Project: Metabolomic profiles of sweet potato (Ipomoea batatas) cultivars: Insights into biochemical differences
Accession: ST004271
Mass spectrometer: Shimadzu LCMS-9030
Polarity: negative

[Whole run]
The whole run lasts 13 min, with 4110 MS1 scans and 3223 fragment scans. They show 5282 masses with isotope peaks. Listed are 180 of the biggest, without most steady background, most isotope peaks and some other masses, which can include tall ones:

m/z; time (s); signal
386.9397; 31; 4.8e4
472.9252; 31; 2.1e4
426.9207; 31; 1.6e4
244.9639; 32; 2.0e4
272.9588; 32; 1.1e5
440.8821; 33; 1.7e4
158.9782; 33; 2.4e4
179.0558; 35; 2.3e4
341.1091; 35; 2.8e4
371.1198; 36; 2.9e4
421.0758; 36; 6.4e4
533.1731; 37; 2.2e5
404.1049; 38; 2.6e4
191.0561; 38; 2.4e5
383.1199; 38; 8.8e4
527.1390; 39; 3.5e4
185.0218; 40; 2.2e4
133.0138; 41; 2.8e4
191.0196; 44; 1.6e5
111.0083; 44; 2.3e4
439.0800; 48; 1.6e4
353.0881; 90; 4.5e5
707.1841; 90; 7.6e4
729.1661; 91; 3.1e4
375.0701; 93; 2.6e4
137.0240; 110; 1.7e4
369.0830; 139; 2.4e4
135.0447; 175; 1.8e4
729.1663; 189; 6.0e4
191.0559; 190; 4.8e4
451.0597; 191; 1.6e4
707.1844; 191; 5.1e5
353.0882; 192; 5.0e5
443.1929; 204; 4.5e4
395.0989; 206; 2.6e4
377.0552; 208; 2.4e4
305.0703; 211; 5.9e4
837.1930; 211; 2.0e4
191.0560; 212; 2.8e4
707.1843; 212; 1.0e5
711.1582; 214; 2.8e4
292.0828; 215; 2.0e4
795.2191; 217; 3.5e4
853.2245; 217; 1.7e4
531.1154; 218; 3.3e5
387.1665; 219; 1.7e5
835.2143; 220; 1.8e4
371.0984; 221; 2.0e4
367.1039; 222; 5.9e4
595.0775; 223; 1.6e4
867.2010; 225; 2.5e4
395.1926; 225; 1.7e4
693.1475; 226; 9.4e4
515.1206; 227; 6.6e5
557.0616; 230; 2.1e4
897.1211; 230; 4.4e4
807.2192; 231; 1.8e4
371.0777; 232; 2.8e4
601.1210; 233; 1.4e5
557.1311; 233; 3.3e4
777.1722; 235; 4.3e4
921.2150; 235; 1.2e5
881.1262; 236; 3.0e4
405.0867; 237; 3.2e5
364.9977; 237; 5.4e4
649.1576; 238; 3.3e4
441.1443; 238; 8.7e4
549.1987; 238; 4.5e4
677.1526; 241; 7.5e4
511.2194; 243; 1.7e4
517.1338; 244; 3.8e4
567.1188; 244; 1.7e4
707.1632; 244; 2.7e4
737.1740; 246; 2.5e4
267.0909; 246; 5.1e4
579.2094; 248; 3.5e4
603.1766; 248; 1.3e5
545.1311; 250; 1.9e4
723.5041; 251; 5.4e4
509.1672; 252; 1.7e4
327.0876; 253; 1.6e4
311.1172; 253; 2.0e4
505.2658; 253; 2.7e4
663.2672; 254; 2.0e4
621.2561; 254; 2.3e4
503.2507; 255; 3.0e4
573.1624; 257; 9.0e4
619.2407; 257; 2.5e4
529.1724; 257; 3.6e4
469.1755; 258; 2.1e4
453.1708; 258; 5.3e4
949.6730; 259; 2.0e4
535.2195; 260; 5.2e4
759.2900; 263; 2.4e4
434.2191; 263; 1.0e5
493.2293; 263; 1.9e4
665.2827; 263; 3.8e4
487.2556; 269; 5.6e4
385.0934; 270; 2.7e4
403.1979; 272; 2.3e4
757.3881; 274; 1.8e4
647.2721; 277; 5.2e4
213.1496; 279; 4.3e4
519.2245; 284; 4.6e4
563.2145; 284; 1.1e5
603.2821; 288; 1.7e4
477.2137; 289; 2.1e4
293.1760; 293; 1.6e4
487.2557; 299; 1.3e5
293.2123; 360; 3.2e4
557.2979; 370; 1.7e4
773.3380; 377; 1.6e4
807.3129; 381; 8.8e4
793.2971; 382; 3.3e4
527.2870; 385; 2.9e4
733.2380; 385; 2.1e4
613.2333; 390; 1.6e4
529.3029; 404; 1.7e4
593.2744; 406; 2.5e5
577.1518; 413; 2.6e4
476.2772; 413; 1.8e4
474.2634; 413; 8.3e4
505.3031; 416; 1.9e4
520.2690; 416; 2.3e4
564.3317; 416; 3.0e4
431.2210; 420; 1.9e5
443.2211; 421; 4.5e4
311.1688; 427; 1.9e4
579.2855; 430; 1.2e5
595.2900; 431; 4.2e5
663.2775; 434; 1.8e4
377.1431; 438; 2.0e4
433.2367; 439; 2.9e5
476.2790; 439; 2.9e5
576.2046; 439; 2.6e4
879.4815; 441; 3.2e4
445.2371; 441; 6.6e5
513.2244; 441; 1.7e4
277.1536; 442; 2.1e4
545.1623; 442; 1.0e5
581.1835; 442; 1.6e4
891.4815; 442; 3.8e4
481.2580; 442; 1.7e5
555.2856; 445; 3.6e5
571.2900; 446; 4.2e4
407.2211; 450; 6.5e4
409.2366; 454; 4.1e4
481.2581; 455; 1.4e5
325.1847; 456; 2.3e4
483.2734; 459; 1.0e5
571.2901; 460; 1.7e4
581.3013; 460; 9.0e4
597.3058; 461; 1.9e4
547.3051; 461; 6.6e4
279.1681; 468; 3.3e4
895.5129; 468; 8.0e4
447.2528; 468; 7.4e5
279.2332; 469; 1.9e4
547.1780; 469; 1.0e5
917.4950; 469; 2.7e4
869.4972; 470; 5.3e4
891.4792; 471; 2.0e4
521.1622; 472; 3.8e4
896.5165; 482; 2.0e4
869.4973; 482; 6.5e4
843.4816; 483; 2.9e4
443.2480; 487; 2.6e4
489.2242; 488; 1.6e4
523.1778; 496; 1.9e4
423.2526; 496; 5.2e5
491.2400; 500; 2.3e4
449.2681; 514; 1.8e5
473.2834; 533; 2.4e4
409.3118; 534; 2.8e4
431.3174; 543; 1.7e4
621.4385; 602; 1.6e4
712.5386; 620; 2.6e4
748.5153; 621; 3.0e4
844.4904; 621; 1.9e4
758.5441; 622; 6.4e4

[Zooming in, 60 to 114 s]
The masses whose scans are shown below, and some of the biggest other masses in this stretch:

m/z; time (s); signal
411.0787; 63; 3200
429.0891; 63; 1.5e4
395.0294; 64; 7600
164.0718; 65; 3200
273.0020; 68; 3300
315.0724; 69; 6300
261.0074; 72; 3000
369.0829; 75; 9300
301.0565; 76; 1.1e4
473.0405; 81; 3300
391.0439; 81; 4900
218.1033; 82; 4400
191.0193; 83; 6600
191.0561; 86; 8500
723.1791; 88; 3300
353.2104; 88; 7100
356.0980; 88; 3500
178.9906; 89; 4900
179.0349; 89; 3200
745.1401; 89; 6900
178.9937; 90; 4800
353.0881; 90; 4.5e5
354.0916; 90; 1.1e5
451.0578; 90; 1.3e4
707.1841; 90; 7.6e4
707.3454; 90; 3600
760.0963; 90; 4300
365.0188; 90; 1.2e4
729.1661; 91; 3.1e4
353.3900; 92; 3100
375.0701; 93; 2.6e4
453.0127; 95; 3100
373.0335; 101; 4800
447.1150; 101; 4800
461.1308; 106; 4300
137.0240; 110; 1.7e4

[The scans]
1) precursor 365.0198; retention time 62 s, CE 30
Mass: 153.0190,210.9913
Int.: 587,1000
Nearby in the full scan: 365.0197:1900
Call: Composition C12H13O11S-; not identified further. (p = 0.92).
Assigned peaks:
- 153.0190: C7H5O4-
- 210.9913: C5H7O7S-

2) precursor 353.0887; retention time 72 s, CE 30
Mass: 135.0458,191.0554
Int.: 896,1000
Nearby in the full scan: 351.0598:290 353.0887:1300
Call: Likely Chlorogenic Acid, O=C(C=Cc1ccc(O)c(O)c1)OC1CC(O)(C(=O)O)CC(O)C1O (C16H18O9, [M-H]-). (p = 0.84). Class: Cinnamic acids and derivatives.
Assigned peaks:
- 135.0458: C8H7O2-
- 191.0554: C7H11O6- quinate
Ranked candidates for C16H18O9 [M-H]-:
- 0.84 Chlorogenic Acid, O=C(C=Cc1ccc(O)c(O)c1)OC1CC(O)(C(=O)O)CC(O)C1O
- 0.04 Cryptochlorogenic acid, O=C(C=Cc1ccc(O)c(O)c1)OC1C(O)CC(O)(C(=O)O)CC1O
- 0.12 not listed

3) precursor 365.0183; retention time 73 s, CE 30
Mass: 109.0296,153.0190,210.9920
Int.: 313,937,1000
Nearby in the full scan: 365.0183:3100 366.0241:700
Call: Composition C12H13O11S-; not identified further. A better scan would help confirm this. (p = 0.90).
Assigned peaks:
- 109.0296: C6H5O2-
- 153.0190: C7H5O4-
- 210.9920: C5H7O7S-

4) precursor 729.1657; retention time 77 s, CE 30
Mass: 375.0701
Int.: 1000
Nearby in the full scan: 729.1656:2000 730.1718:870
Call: Elutes with scan 2, and together they fit one molecule, C16H18O9, as [M-H]- there and [2M+Na-2H]- here. That would make the ion C32H34NaO18-.

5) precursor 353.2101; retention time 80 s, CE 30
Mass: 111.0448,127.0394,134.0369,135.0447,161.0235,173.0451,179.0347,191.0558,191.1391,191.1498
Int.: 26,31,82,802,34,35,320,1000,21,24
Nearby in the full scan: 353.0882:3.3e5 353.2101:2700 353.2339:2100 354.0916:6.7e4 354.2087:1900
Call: Formula candidates: C16H34O6P- 0.89. The first would be C16H35O6P as [M-H]-. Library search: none. The spectrum may be mixed.

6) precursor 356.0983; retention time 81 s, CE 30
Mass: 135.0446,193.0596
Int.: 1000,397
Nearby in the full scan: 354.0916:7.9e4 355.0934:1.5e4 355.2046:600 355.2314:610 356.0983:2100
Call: Best ion formula, uncertain: C19H18NO4S-. (p = 0.54) The spectrum may be mixed.
Assigned peaks:
- 135.0446: C8H7O2-

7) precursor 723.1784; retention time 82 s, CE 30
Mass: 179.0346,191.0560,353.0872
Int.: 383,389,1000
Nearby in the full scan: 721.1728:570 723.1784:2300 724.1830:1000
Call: Best ion formula, uncertain: C32H35O19-. (p = 0.64). Class: Organooxygen compounds.
Assigned peaks:
- 179.0346: C9H7O4-
- 191.0560: C7H11O6-
- 353.0872: C16H17O9-

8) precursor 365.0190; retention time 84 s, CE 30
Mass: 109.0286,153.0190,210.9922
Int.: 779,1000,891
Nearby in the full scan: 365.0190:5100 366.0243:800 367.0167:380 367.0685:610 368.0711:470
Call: Composition C12H13O11S-; not identified further. A better scan would help confirm this. (p = 0.98).
Assigned peaks:
- 109.0286: C6H5O2-
- 153.0190: C7H5O4-
- 210.9922: C5H7O7S-

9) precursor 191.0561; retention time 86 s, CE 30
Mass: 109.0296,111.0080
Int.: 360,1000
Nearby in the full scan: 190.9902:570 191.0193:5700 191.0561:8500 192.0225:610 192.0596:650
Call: [M-H]- of C7H12O6; best candidate, uncertain: Quinic acid, O=C(O)C1(O)CC(O)C(O)C(O)C1. (p = 0.56).
Assigned peaks:
- 109.0296: C6H5O2-
- 111.0080: C5H3O3-
Ranked candidates for C7H12O6 [M-H]-:
- 0.56 Quinic acid, O=C(O)C1(O)CC(O)C(O)C(O)C1
- 0.44 not listed

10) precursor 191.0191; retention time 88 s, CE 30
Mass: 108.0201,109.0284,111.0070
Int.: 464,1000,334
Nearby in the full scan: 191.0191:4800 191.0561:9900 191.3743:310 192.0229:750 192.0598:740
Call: Composition C6H7O7-; not identified further. A better scan would help confirm this. The spectrum may be mixed.

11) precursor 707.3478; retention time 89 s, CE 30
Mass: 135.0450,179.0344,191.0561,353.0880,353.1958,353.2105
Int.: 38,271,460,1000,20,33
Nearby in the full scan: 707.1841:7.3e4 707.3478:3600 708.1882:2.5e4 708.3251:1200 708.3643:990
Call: Formula candidates: C33H55O16- 0.39; C40H51O11- 0.15. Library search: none. The spectrum may be mixed.

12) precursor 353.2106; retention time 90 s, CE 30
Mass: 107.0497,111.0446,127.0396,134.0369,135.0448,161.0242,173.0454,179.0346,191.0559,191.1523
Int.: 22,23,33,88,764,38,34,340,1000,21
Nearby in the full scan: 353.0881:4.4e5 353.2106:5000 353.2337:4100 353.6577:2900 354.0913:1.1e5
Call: Formula candidates: C16H34O6P- 0.90. The first would be C16H35O6P as [M-H]-. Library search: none. The spectrum may be mixed.

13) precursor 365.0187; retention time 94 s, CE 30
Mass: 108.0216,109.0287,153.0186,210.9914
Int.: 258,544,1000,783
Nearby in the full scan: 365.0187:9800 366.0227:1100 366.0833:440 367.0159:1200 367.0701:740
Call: Composition C12H13O11S-; not identified further. A better scan would help confirm this. (p = 0.98).
Assigned peaks:
- 108.0216: C6H4O2-•
- 109.0287: C6H5O2-
- 153.0186: C7H5O4-
- 210.9914: C5H7O7S-

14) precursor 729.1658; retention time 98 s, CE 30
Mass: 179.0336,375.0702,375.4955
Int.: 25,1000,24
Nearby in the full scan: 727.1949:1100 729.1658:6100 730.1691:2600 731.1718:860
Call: This mass peaks at the same time as that of scan 2, and the two masses fit one molecule, C16H18O9, as [M-H]- there and [2M+Na-2H]- here. That would make the ion C32H34NaO18-.

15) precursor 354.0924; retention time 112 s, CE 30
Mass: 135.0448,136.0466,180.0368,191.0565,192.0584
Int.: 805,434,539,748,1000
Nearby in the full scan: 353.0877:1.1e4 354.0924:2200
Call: Likely Chlorogenic Acid, O=C(C=Cc1ccc(O)c(O)c1)OC1CC(O)(C(=O)O)CC(O)C1O (C16H18O9, [M-H]-). (p = 0.80) Class: Cinnamic acids and derivatives. What was isolated is the M+1 isotope of that ion.

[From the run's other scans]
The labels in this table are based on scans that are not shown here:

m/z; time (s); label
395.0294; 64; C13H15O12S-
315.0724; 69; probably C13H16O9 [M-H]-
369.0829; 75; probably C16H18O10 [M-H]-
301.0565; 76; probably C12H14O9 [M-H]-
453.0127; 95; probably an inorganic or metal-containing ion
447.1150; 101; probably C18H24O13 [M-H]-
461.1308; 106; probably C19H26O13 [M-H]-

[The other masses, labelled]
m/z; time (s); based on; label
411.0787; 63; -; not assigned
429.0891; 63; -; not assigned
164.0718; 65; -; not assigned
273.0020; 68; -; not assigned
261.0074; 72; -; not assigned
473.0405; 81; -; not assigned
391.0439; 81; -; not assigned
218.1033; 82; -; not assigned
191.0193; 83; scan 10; probably C6H7O7- (the spectrum may be mixed)
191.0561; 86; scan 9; tentatively Quinic acid, C7H12O6 [M-H]-
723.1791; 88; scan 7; tentatively C32H35O19-
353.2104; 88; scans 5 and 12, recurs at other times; not assigned (perhaps background, or a peak's tail)
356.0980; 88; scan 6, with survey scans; probably an isotope peak of 353.0881, and not the ion that its scan alone suggests
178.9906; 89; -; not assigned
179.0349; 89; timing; probably an in-source fragment of the molecule that gives 723.1791 (tentatively C32H35O19-)
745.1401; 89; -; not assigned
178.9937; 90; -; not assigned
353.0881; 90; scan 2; likely Chlorogenic Acid, C16H18O9 [M-H]-
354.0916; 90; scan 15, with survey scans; probably an isotope peak of 353.0881
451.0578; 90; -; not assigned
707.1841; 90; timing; probably [2M-H]- of the molecule that gives 353.0881 (likely Chlorogenic Acid)
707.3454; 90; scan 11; not assigned
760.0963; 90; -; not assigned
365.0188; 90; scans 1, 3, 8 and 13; C12H13O11S-
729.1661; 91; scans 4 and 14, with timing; probably [2M+Na-2H]- of the molecule that gives 353.0881 (likely Chlorogenic Acid)
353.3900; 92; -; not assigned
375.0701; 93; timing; probably [M+Na-2H]- of the molecule that gives 353.0881 (likely Chlorogenic Acid)
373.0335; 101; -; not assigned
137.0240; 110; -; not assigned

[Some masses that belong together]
- At 90 s, 4 masses probably come from one molecule, likely Chlorogenic Acid (C16H18O9): 353.0881 [M-H]-, 375.0701 [M+Na-2H]-, 707.1841 [2M-H]- and 729.1661 [2M+Na-2H]-.